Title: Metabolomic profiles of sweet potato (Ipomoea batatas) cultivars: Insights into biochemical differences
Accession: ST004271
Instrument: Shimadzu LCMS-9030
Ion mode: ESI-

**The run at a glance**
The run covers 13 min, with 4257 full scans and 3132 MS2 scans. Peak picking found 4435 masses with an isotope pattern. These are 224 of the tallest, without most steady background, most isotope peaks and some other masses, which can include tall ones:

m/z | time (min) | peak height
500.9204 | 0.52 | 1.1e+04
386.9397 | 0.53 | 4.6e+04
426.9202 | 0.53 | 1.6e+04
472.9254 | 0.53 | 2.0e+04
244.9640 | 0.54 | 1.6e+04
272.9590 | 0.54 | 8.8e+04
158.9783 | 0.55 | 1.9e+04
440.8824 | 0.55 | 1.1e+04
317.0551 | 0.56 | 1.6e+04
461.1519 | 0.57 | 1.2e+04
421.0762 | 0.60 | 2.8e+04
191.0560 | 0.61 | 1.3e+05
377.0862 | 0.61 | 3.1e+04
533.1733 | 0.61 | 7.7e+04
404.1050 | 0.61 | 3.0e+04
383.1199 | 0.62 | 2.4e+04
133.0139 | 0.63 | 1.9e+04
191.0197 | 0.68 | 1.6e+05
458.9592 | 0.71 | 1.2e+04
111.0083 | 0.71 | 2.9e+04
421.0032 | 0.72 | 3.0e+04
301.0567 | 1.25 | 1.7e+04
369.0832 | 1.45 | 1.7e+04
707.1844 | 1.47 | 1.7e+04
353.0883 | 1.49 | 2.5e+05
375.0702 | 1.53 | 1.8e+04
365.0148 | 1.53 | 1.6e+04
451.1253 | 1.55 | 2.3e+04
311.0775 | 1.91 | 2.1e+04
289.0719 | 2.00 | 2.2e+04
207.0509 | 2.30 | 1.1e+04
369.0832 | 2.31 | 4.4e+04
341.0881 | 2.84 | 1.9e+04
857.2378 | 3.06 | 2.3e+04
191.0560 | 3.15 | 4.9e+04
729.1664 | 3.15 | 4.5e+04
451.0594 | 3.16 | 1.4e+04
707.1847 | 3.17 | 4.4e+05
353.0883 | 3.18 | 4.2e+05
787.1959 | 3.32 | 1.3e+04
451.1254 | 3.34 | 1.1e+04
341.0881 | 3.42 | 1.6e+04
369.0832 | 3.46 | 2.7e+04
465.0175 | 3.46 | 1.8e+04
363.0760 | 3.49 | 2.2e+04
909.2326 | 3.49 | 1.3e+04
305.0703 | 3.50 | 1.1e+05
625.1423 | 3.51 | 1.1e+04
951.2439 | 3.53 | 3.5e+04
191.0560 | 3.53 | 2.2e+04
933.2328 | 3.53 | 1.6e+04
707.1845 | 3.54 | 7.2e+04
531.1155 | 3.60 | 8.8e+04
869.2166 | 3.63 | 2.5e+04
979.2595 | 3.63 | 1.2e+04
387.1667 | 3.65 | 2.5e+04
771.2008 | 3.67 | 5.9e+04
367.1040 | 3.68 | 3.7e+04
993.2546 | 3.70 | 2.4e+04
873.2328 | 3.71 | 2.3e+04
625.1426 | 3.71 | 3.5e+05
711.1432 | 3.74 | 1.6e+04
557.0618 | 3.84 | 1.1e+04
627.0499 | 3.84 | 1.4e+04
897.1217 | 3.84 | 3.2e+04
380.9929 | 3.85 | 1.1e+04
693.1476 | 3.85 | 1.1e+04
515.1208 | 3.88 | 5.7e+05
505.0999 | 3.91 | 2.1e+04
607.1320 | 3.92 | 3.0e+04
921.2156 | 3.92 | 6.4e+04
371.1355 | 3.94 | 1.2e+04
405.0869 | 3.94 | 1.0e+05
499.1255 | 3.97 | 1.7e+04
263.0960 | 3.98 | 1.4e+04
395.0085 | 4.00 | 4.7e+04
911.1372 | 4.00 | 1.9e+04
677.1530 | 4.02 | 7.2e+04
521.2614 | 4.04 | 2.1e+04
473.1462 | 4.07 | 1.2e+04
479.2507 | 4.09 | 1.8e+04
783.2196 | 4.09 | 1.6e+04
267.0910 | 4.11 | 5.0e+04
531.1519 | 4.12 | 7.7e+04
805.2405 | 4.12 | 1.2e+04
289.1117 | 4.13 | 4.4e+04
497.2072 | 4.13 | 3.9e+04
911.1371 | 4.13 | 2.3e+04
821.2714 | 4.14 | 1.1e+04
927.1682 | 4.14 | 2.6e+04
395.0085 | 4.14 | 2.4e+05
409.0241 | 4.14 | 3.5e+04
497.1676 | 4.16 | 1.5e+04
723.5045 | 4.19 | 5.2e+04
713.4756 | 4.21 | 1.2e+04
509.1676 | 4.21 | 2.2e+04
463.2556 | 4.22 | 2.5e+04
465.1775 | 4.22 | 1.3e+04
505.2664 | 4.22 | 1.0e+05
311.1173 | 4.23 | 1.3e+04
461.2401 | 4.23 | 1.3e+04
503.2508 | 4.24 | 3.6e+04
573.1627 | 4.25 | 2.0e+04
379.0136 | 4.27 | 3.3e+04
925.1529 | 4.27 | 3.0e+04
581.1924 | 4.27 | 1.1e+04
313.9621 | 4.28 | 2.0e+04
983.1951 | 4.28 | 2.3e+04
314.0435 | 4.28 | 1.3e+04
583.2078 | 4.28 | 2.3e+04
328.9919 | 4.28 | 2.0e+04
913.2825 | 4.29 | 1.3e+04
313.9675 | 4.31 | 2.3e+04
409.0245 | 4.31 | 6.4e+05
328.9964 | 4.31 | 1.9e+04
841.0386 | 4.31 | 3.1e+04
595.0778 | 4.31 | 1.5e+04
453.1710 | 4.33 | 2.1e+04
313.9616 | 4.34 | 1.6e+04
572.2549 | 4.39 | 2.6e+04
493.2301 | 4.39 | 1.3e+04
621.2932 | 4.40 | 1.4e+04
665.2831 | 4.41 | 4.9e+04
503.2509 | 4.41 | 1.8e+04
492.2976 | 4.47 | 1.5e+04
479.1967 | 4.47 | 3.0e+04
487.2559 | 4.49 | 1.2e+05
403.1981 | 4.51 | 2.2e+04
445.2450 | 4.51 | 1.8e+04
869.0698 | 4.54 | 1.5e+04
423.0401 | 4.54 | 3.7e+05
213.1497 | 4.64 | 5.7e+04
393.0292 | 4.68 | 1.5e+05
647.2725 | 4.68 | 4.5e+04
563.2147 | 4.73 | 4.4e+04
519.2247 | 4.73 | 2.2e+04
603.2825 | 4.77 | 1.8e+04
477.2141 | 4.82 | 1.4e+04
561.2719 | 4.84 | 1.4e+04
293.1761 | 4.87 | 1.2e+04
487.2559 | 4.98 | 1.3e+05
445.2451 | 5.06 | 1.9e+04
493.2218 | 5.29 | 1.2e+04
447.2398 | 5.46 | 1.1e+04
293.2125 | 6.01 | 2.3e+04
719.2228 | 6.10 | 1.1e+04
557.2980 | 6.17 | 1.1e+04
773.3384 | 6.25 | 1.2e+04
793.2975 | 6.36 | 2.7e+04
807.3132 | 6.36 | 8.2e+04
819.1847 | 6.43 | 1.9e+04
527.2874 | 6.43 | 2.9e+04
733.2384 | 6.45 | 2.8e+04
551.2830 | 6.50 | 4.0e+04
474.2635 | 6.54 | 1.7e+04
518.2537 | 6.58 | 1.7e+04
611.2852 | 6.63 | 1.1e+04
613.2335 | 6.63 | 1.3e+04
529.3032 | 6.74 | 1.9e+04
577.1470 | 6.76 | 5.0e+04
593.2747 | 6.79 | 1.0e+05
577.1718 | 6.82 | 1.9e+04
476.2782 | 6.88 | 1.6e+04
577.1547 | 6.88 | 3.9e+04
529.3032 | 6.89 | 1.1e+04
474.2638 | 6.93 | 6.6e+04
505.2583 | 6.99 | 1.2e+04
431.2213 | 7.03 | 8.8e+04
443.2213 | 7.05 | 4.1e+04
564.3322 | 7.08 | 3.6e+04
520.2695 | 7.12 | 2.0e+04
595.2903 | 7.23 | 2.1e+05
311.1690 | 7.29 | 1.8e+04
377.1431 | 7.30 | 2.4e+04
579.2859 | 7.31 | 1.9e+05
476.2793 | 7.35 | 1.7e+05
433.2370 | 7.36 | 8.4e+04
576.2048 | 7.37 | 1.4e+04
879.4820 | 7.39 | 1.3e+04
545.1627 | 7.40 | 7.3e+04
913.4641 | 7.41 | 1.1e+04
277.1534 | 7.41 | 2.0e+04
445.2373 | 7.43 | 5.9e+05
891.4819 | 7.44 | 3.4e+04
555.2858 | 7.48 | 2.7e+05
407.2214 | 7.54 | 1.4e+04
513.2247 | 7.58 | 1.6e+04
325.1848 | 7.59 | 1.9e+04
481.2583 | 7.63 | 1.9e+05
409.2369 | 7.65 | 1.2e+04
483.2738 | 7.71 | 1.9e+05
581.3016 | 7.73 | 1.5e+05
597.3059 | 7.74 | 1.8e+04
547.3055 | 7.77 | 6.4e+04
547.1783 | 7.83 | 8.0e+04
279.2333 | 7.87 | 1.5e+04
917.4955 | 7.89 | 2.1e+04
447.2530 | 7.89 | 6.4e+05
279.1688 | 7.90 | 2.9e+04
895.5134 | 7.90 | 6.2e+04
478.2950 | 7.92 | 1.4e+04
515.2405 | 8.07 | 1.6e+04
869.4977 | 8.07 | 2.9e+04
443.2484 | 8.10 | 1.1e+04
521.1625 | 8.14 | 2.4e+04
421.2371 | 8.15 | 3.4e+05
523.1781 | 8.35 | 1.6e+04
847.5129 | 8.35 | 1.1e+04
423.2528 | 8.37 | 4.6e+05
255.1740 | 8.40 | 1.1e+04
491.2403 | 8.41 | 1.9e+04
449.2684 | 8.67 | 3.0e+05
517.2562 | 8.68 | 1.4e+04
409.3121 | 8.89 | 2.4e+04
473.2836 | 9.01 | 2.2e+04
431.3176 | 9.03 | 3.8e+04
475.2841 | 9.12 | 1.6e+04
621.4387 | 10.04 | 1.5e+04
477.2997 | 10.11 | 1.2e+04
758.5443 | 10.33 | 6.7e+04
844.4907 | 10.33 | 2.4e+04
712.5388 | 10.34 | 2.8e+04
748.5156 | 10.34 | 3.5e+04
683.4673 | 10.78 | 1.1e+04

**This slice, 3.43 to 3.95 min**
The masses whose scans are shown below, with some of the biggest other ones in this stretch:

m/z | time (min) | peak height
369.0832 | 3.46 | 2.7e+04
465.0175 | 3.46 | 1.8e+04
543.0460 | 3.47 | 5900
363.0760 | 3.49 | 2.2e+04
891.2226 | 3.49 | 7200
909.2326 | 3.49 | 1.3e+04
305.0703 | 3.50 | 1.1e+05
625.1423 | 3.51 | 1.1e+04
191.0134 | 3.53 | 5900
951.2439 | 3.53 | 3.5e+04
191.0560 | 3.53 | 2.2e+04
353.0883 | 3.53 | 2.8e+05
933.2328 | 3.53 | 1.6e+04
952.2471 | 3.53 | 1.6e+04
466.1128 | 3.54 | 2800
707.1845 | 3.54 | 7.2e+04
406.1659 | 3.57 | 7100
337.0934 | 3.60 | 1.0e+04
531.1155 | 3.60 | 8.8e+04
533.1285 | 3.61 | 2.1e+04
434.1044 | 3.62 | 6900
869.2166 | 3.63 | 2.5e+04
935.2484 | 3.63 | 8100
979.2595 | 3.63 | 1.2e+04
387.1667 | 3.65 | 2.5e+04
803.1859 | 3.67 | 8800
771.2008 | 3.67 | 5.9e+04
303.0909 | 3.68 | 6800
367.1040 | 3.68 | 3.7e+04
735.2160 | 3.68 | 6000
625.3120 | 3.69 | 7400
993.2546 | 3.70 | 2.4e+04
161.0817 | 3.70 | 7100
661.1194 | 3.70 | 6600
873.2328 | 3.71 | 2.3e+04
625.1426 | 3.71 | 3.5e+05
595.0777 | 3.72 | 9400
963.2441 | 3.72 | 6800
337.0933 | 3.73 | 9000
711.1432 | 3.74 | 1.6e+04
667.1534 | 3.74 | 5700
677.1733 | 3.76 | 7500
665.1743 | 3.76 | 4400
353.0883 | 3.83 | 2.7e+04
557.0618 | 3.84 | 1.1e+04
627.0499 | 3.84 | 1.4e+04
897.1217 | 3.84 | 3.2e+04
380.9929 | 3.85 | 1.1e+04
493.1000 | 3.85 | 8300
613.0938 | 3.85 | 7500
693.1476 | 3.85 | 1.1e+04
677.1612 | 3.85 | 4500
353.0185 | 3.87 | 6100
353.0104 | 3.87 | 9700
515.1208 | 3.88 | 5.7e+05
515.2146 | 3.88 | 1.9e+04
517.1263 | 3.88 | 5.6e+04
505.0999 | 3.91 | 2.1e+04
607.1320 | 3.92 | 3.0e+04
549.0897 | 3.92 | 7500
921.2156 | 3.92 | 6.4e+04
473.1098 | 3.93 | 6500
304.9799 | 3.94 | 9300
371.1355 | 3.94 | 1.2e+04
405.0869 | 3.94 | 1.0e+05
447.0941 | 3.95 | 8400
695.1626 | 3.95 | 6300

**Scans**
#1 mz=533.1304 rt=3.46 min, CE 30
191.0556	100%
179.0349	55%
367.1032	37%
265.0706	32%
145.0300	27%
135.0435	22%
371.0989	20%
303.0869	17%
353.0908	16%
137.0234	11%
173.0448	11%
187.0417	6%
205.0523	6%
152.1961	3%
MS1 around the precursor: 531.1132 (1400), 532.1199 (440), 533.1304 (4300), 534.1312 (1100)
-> Likely formula C25H26O13 ([M-H]-, ion C25H25O13-). Likely class: Organooxygen compounds.
Assigned peaks: m/z 371.0989 C16H19O10-; m/z 367.1032 C17H19O9-; m/z 303.0869 C16H15O6-; m/z 265.0706 C13H13O6-; m/z 191.0556 C7H11O6-; m/z 179.0349 C9H7O4-; m/z 173.0448 C7H9O5-; m/z 145.0300 C9H5O2-; m/z 137.0234 C7H5O3-

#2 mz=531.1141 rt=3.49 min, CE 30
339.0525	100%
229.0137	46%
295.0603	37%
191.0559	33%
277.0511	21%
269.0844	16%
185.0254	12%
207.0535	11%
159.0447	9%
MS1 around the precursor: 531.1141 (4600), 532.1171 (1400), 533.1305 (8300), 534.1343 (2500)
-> Likely formula C25H24O13 ([M-H]-, ion C25H23O13-).

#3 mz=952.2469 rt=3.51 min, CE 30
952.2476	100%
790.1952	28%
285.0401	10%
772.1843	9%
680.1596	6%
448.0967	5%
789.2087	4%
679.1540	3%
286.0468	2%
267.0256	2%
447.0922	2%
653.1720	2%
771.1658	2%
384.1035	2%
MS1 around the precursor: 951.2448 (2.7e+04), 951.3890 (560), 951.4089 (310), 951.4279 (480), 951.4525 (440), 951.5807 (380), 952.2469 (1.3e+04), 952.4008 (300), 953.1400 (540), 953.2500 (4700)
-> Likely formula C42H48O25 ([M-H]-, ion C42H47O25-). What was isolated is the M+1 isotope of that ion.

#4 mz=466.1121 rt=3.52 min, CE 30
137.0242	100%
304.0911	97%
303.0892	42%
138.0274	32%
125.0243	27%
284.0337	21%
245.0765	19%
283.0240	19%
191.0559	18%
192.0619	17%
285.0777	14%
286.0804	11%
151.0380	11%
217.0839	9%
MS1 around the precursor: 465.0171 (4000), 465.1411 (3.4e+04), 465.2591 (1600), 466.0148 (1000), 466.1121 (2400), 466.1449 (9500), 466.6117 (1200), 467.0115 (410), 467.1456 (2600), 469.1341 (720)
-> By mass alone: 125.0243 C6H5O3-. Tentative formulas, best first: C20H24N3O6S2-, score 0.41. The spectrum may be mixed.

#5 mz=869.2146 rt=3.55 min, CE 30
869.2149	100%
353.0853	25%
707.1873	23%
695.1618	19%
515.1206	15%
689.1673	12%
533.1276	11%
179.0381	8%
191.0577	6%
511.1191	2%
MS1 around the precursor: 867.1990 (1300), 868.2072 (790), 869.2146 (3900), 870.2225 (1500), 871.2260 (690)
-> Ion formula probably C41H41O21-. This scan alone may not settle the call.

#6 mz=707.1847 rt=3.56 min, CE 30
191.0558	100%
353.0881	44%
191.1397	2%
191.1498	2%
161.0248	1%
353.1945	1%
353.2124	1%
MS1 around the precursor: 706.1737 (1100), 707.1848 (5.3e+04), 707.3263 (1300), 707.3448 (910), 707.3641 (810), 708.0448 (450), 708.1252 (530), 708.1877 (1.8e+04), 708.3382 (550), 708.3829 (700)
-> The ion is C32H35O18-. Likely class: Organooxygen compounds.
Assigned peaks: m/z 353.0881 C16H17O9-; m/z 191.0558 C7H11O6-

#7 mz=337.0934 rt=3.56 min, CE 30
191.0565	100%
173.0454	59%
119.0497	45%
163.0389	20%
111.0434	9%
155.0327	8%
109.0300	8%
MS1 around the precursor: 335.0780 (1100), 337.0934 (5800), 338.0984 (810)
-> The ion is C16H17O8-. Likely class: Organooxygen compounds.
Assigned peaks: m/z 191.0565 C7H11O6-; m/z 173.0454 C7H9O5-; m/z 163.0389 C9H7O3-; m/z 119.0497 C8H7O-; m/z 109.0300 C6H5O2-

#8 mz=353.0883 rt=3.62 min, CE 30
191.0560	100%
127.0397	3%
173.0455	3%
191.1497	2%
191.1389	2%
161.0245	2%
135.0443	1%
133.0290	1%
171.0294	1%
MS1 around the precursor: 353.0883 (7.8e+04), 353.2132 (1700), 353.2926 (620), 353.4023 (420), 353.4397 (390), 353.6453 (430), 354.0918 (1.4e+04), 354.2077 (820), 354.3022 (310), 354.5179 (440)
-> Level 2: Chlorogenic Acid | C16H18O9 | [M-H]- | O=C(C=Cc1ccc(O)c(O)c1)OC1CC(O)(C(=O)O)CC(O)C1O. Class: Organic oxygen compounds / Organooxygen compounds.
Assigned peaks: m/z 191.0560 C7H11O6- quinate; m/z 173.0455 C7H9O5- (*C1CC(O)(C(=O)O)CC(O)C1O); m/z 171.0294 C7H7O5-; m/z 161.0245 C9H5O3- (*C(=O)C=Cc1ccc(O)c(O)c1); m/z 135.0443 C8H7O2- (*C=Cc1ccc(O)c(O)c1); m/z 133.0290 C8H5O2- (*C=Cc1ccc(O)c(O)c1); m/z 127.0397 C6H7O3-

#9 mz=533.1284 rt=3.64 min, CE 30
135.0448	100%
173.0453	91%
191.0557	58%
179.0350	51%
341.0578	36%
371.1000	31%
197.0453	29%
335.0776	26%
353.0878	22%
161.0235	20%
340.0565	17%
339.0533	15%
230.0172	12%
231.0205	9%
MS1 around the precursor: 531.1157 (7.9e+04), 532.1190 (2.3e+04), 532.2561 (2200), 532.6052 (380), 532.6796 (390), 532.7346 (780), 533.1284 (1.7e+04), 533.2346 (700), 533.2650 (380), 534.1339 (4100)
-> Elutes with scan 5, whose fragments include this mass, so it may be a piece formed before the scan. From this scan alone: Ion formula probably C25H25O13-. Another ion of the same compound would help confirm this.
Assigned peaks: m/z 353.0878 C16H17O9-; m/z 340.0565 C18H12O7-•; m/z 335.0776 C16H15O8-; m/z 197.0453 C9H9O5-; m/z 191.0557 C7H11O6-; m/z 179.0350 C9H7O4-; m/z 173.0453 C7H9O5-; m/z 161.0235 C9H5O3-; m/z 135.0448 C8H7O2-

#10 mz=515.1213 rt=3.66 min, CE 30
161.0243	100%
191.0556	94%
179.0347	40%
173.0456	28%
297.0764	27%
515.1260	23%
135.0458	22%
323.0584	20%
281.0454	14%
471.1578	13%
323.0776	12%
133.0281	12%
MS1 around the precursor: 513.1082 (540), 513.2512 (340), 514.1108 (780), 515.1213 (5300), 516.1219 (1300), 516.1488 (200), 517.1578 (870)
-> Isochlorogenic acid A, O=C(C=Cc1ccc(O)c(O)c1)OC1CC(O)(C(=O)O)CC(OC(=O)C=Cc2ccc(O)c(O)c2)C1O or a close isomer (C25H24O12, [M-H]-). Likely class: Organooxygen compounds.
Assigned peaks: m/z 323.0776 C15H15O8-; m/z 297.0764 C17H13O5-; m/z 281.0454 C16H9O5-; m/z 191.0556 C7H11O6-; m/z 179.0347 C9H7O4-; m/z 173.0456 C7H9O5-; m/z 161.0243 C9H5O3-; m/z 135.0458 C8H7O2-

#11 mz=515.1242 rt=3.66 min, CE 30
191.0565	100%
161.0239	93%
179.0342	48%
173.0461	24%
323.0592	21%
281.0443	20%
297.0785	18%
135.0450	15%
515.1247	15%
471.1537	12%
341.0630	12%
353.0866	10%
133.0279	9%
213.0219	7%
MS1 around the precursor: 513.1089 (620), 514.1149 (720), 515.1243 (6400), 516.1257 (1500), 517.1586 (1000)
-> The ion is C25H23O12-. Likely class: Organooxygen compounds.
Assigned peaks: m/z 515.1247 precursor; m/z 353.0866 C16H17O9-; m/z 281.0443 C16H9O5-; m/z 191.0565 C7H11O6-; m/z 179.0342 C9H7O4-; m/z 173.0461 C7H9O5-; m/z 161.0239 C9H5O3-; m/z 135.0450 C8H7O2-

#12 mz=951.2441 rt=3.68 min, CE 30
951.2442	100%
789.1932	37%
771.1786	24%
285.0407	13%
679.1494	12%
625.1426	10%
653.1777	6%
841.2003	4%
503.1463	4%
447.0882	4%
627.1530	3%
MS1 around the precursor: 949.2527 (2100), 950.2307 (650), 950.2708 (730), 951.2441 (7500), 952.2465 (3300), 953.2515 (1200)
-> Ion formula probably C42H47O25-.
Assigned peaks: m/z 951.2442 precursor; m/z 841.2003 C36H41O23-; m/z 771.1786 C36H35O19-; m/z 679.1494 C30H31O18-; m/z 653.1777 C22H37O22-; m/z 627.1530 C27H31O17-; m/z 625.1426 C27H29O17-; m/z 503.1463 C14H31O19-; m/z 447.0882 C28H15O6-; m/z 285.0407 C15H9O6-

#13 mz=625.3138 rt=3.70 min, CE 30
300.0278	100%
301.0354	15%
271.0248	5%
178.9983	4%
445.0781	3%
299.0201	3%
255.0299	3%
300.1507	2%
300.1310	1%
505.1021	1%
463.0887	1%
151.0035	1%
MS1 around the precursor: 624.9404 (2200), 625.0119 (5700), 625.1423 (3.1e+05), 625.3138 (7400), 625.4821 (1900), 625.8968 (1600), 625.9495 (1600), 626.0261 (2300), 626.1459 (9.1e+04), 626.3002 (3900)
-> Tentative formulas, best first: C34H45N2O9-, score 0.10. The spectrum may be mixed.

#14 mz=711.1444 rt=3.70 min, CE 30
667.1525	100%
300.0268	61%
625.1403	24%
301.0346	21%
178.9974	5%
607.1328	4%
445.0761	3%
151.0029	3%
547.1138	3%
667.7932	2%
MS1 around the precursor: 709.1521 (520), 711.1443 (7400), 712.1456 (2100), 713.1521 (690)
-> Likely formula C30H32O20 ([M-H]-, ion C30H31O20-). Likely class: Flavonoids.
Assigned peaks: m/z 667.1525 C29H31O18-; m/z 625.1403 C27H29O17-; m/z 607.1328 C27H27O16-; m/z 301.0346 C15H9O7-; m/z 300.0268 C15H8O7-•
Ranked candidates for C30H32O20 [M-H]-: 0.14 O=C(O)CC(=O)OCC1OC(OC2C(Oc3c(-c4ccc(O)c(O)c4)oc4cc(O)cc(O)c4c3=O)OC(CO)C(O)C2O)C(O)C(O)C1O (in silico); 0.07 O=C(O)CC(=O)OCC1OC(Oc2c(-c3ccc(O)c(O)c3)oc3cc(O)cc(O)c3c2=O)C(OC2OC(CO)C(O)C(O)C2O)C(O)C1O (in silico); 0.79 other

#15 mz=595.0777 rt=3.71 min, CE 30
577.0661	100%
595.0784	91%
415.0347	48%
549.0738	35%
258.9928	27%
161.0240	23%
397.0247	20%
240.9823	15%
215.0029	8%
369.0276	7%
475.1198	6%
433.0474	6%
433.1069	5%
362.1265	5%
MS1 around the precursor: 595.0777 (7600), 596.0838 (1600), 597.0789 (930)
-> The ion is C25H23O15S-. Likely class: Organooxygen compounds.
Assigned peaks: m/z 595.0784 precursor; m/z 577.0661 C25H21O14S-; m/z 415.0347 C16H15O11S-; m/z 369.0276 C15H13O9S-; m/z 161.0240 C9H5O3-

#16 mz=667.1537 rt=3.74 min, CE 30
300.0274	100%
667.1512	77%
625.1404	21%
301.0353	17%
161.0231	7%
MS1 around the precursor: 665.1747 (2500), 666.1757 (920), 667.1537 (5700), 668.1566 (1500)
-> Comes out with scan 14, whose fragments include this mass, so it may be a piece formed before the scan. Going by this scan only: Likely formula C29H32O18 ([M-H]-, ion C29H31O18-). Likely class: Flavonoids.
Assigned peaks: m/z 667.1512 precursor; m/z 625.1404 C27H29O17-; m/z 301.0353 C15H9O7-; m/z 300.0274 C15H8O7-•
Ranked candidates for C29H32O18 [M-H]-: 0.27 CCOC(=O)C1OC(OC2C(Oc3c(-c4ccc(O)c(O)c4)oc4cc(O)cc(O)c4c3=O)OC(C(O)CO)C2O)C(O)C(O)C1O; 0.17 CC(=O)OCC1OC(OC2C(Oc3c(O)cc4c(=O)cc(-c5ccc(O)c(O)c5)oc4c3O)OC(CO)C(O)C2O)C(O)C(O)C1O; 0.14 COC(=O)C1C(OCC2OC(Oc3c(-c4ccc(O)c(O)c4)oc4cc(O)cc(O)c4c3=O)C(O)C(O)C2O)OC(CO)C(O)C1O; 0.42 other

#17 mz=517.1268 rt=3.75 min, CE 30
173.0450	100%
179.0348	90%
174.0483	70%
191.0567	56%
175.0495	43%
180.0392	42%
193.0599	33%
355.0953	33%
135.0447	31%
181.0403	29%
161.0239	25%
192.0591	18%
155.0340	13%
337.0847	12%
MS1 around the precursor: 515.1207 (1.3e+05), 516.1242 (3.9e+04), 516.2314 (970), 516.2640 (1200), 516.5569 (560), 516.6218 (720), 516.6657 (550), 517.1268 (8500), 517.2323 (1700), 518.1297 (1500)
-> [M-H]- of C25H24O12; probably Isochlorogenic acid A, O=C(C=Cc1ccc(O)c(O)c1)OC1CC(O)(C(=O)O)CC(OC(=O)C=Cc2ccc(O)c(O)c2)C1O or a near isomer. What was isolated is the M+2 isotope of that ion.

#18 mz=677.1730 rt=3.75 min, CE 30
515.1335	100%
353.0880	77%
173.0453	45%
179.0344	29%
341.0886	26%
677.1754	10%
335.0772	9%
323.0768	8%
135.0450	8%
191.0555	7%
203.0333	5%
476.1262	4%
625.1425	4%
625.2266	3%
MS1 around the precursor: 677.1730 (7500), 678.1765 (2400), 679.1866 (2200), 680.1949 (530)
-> Likely formula C31H34O17 ([M-H]-, ion C31H33O17-). Likely class: Organooxygen compounds.
Assigned peaks: m/z 677.1754 precursor; m/z 515.1335 C29H23O9-; m/z 353.0880 C16H17O9-; m/z 341.0886 C15H17O9-; m/z 335.0772 C16H15O8-; m/z 323.0768 C15H15O8-; m/z 191.0555 C7H11O6-; m/z 179.0344 C9H7O4-; m/z 173.0453 C7H9O5-; m/z 135.0450 C8H7O2-
Ranked candidates for C31H34O17 [M-H]-: 0.16 O=C(C=Cc1ccc(O)c(O)c1)OC1CC(O)(C(=O)O)CC(O)C1OC(=O)C=Cc1ccc(OC2OC(CO)C(O)C(O)C2O)c(O)c1; 0.04 O=C(C=Cc1ccc(OC2OC(CO)C(O)C(O)C2O)c(O)c1)OC1CC(OC(=O)C=Cc2ccc(O)c(O)c2)(C(=O)O)CC(O)C1O; 0.80 other

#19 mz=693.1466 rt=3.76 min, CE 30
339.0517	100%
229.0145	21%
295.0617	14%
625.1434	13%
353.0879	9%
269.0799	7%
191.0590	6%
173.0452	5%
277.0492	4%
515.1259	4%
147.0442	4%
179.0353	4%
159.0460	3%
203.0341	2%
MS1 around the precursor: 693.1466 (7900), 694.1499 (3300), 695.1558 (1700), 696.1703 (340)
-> Likely formula C34H30O16 ([M-H]-, ion C34H29O16-).
Assigned peaks: m/z 353.0879 C16H17O9-; m/z 339.0517 C18H11O7-; m/z 295.0617 C17H11O5-; m/z 173.0452 C7H9O5-

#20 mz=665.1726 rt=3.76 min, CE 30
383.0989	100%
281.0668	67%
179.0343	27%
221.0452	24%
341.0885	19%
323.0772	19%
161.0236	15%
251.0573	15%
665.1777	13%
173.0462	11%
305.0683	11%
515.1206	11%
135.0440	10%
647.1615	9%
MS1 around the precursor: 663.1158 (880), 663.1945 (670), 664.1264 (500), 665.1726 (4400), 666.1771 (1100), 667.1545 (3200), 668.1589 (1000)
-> The ion is C30H33O17-. Likely class: Cinnamic acids and derivatives.
Assigned peaks: m/z 665.1777 precursor; m/z 647.1615 C30H31O16-; m/z 515.1206 C25H23O12-; m/z 383.0989 C17H19O10-; m/z 341.0885 C15H17O9-; m/z 323.0772 C15H15O8-; m/z 281.0668 C13H13O7-; m/z 221.0452 C11H9O5-; m/z 179.0343 C9H7O4-; m/z 173.0462 C7H9O5-; m/z 161.0236 C9H5O3-; m/z 135.0440 C8H7O2-

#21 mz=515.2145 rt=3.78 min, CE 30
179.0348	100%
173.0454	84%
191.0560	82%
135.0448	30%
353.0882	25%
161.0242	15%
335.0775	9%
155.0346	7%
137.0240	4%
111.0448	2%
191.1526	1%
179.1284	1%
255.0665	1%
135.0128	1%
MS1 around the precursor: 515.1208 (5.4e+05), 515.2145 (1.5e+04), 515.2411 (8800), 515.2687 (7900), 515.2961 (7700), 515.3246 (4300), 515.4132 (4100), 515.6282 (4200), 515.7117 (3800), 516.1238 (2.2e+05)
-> Tentative formulas, best first: C24H35O12-, score 0.93. The first would be C24H36O12 as [M-H]-. Assuming C24H35O12-: assigned ions: 353.0882 C16H17O9-, 191.0560 C7H11O6-, 179.0348 C9H7O4-, 173.0454 C7H9O5-, 161.0242 C9H5O3-, 155.0346 C7H7O4-, 135.0448 C8H7O2-. The spectrum may be mixed.

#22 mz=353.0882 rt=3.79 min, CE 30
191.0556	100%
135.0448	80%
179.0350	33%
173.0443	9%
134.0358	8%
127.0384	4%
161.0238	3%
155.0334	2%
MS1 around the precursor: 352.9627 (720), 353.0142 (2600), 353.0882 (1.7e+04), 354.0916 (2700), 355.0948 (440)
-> [M-H]-, C16H18O9, C(=CC(=O)OC1CC(O)(C(=O)O)CC(O)C1O)c1ccc(O)c(O)c1, Chlorogenic Acid [level 2] Ambiguous: Cryptochlorogenic acid (O=C(C=Cc1ccc(O)c(O)c1)OC1C(O)CC(O)(C(=O)O)CC1O) fits too. (Organooxygen compounds).
Assigned peaks: m/z 191.0556 C7H11O6-; m/z 179.0350 C9H7O4-; m/z 173.0443 C7H9O5-; m/z 161.0238 C9H5O3-; m/z 135.0448 C8H7O2-

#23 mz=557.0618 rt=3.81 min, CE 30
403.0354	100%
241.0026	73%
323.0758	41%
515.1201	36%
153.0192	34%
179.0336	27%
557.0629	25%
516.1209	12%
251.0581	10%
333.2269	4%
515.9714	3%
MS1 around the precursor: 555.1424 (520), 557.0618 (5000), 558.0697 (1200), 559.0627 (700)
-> Likely formula C22H22O15S ([M-H]-, ion C22H21O15S-).
Assigned peaks: m/z 557.0629 precursor; m/z 403.0354 C15H15O11S-; m/z 241.0026 C6H9O8S-; m/z 153.0192 C7H5O4-
Ranked candidates for C22H22O15S [M-H]-: 0.10 O=C(C=Cc1ccc(O)c(O)c1)OCC1OC(Oc2ccc(C(=O)O)cc2O)C(O)C(OS(=O)(=O)O)C1O (in silico); 0.90 other

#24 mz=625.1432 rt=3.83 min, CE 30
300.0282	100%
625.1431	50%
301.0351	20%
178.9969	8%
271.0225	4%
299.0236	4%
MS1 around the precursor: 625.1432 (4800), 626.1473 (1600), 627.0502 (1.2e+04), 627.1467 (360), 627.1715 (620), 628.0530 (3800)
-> [M-H]- of C27H30O17; probably Quercetin 3-O-sophoroside, O=c1c(OC2OC(CO)C(O)C(O)C2OC2OC(CO)C(O)C(O)C2O)c(-c2ccc(O)c(O)c2)oc2cc(O)cc(O)c12 or a near isomer. Likely class: Flavonoids.
Assigned peaks: m/z 625.1431 precursor; m/z 301.0351 C15H9O7-; m/z 300.0282 C15H8O7-•
Ranked candidates for C27H30O17 [M-H]-: 0.11 Quercetin 3-O-sophoroside, O=c1c(OC2OC(CO)C(O)C(O)C2OC2OC(CO)C(O)C(O)C2O)c(-c2ccc(O)c(O)c2)oc2cc(O)cc(O)c12; 0.89 other

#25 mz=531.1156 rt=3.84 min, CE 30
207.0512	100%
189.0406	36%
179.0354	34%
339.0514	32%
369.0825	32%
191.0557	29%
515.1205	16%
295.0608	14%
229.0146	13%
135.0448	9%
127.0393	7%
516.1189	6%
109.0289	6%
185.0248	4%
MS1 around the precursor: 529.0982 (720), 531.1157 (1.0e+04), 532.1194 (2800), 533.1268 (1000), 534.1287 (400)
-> The ion is C25H23O13-.
Assigned peaks: m/z 369.0825 C16H17O10-; m/z 339.0514 C18H11O7-; m/z 295.0608 C17H11O5-; m/z 207.0512 C7H11O7-; m/z 191.0557 C7H11O6-; m/z 189.0406 C7H9O6-; m/z 179.0354 C9H7O4-; m/z 135.0448 C8H7O2-; m/z 127.0393 C6H7O3-; m/z 109.0289 C6H5O2-

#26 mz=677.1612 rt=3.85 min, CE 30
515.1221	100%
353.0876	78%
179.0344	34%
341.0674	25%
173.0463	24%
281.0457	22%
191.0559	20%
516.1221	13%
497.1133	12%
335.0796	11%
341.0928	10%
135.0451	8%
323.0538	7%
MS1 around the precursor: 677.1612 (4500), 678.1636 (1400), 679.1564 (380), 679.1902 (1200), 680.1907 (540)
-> Ion formula probably C27H33O20-. This scan alone may not settle the call.
Assigned peaks: m/z 515.1221 C18H27O17-; m/z 497.1133 C18H25O16-; m/z 353.0876 C16H17O9-; m/z 341.0674 C18H13O7-; m/z 281.0457 C16H9O5-; m/z 191.0559 C7H11O6-; m/z 179.0344 C9H7O4-; m/z 173.0463 C7H9O5-; m/z 135.0451 C8H7O2-

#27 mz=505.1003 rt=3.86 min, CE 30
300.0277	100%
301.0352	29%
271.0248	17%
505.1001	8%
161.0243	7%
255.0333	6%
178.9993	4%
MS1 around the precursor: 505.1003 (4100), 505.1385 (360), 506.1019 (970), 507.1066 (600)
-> Neutral formula C23H22O13 ([M-H]-); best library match Quercetin-3-O-glucosyl-6''-acetate, SMILES CC(=O)OCC1OC(Oc2c(-c3ccc(O)c(O)c3)oc3cc(O)cc(O)c3c2=O)C(O)C(O)C1O. Isomers are not excluded. (Phenylpropanoids and polyketides / Flavonoids).
Assigned peaks: m/z 505.1001 precursor; m/z 301.0352 C15H9O7-; m/z 300.0277 C15H8O7-•

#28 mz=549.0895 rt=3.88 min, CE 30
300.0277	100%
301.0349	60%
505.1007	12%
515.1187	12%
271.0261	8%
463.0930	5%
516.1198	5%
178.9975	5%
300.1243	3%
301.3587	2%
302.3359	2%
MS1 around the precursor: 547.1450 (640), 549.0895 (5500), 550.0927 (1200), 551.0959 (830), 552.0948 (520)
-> Tentatively Quercetin 3-O-malonylglucoside, O=C(O)CC(=O)OCC1OC(Oc2c(-c3ccc(O)c(O)c3)oc3cc(O)cc(O)c3c2=O)C(O)C(O)C1O or a related isomer (C24H22O15, [M-H]-). Likely class: Flavonoids.
Assigned peaks: m/z 505.1007 C23H21O13-; m/z 301.0349 C15H9O7-; m/z 300.0277 C15H8O7-•

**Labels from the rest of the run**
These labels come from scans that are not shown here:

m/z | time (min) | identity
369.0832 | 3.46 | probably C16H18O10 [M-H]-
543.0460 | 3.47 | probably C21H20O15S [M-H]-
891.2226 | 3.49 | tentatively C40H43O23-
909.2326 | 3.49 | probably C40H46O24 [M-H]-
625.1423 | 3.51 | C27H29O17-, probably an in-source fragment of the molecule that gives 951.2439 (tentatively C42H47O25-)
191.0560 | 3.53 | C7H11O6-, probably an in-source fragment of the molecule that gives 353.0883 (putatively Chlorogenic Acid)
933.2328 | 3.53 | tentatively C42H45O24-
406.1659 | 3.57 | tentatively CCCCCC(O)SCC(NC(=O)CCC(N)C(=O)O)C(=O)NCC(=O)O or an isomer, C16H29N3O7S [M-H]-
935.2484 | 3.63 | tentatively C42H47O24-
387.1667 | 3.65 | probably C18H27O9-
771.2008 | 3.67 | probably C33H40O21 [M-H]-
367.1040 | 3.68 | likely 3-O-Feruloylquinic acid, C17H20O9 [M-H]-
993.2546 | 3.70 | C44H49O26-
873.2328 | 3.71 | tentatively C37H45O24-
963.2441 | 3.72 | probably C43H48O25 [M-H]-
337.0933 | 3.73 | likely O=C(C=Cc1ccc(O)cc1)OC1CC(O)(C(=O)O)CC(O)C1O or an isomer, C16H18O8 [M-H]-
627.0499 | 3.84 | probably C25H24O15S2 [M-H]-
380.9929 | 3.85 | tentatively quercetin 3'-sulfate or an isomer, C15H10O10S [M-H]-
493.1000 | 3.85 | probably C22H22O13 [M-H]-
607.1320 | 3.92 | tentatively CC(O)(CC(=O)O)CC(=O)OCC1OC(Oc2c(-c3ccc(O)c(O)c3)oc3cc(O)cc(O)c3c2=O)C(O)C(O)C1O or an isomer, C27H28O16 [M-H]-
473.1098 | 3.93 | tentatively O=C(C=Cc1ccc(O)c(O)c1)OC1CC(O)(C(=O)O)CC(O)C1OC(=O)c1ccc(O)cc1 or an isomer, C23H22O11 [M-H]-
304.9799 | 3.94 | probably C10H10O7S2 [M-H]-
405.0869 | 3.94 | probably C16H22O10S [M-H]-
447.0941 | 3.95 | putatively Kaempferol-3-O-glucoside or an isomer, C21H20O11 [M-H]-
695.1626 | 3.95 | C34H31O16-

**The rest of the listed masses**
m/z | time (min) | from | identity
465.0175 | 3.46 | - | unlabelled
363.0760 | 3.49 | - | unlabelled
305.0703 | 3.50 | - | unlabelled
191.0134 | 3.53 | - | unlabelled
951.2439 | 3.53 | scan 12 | tentatively C42H47O25-
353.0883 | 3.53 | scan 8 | putatively Chlorogenic Acid, C16H18O9 [M-H]-
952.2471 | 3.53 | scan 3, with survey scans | probably an isotope peak of 951.2439
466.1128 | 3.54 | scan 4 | unlabelled
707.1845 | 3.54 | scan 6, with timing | probably [2M-H]- of the molecule that gives 353.0883 (putatively Chlorogenic Acid)
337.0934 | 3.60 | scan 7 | C16H17O8-
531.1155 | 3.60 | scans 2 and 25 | probably C25H24O13 [M-H]-
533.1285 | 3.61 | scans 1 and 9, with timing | C25H25O13-, probably an in-source fragment of the molecule that gives 869.2166 (tentatively C41H41O21-)
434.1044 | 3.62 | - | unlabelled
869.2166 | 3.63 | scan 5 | tentatively C41H41O21-
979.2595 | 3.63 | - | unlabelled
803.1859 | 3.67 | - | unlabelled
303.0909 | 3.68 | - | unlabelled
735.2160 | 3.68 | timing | probably [2M-H]- of the molecule that gives 367.1040 (likely 3-O-Feruloylquinic acid)
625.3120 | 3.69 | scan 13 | unlabelled
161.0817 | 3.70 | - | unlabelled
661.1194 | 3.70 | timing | probably [M+Cl]- of the molecule that gives 625.1426 (likely Quercetin 3-O-sophoroside or an isomer)
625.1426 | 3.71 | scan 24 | likely Quercetin 3-O-sophoroside or an isomer, C27H30O17 [M-H]-
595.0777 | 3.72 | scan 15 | C25H23O15S-
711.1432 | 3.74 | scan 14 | probably C30H32O20 [M-H]-
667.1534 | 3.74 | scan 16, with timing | C29H31O18-, probably an in-source fragment of the molecule that gives 711.1432 (C30H32O20)
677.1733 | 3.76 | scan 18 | probably C31H34O17 [M-H]-
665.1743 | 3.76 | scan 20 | C30H33O17-
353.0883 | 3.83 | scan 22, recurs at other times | putatively Chlorogenic Acid or an isomer, C16H18O9 [M-H]- (perhaps background, or a peak's tail)
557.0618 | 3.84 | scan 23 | probably C22H22O15S [M-H]-
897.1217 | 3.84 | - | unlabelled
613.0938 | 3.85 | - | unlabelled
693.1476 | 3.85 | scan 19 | probably C34H30O16 [M-H]-
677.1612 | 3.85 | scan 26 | tentatively C27H33O20-
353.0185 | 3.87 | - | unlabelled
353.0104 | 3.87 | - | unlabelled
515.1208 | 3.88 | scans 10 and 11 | Isochlorogenic acid A or an isomer, C25H24O12 [M-H]-
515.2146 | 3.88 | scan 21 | unlabelled
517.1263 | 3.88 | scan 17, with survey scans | probably an isotope peak of 515.1208
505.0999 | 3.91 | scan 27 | putatively Quercetin-3-O-glucosyl-6''-acetate or an isomer, C23H22O13 [M-H]-
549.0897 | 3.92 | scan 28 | tentatively Quercetin 3-O-malonylglucoside or an isomer, C24H22O15 [M-H]-
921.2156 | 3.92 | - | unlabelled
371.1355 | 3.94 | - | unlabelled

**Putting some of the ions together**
- At 3.53 min, 3 masses probably come from one molecule, putatively Chlorogenic Acid (C16H18O9): 353.0883 [M-H]-, 707.1845 [2M-H]- and 191.0560 fragment.
- At 3.68 min, 2 masses probably come from one molecule, likely 3-O-Feruloylquinic acid (C17H20O9): 367.1040 [M-H]- and 735.2160 [2M-H]-.
- At 3.71 min, 2 masses probably come from one molecule, likely Quercetin 3-O-sophoroside or an isomer (C27H30O17): 625.1426 [M-H]- and 661.1194 [M+Cl]-.
- At 3.74 min, 2 masses probably come from one molecule, C30H32O20: 711.1432 [M-H]- and 667.1534 fragment.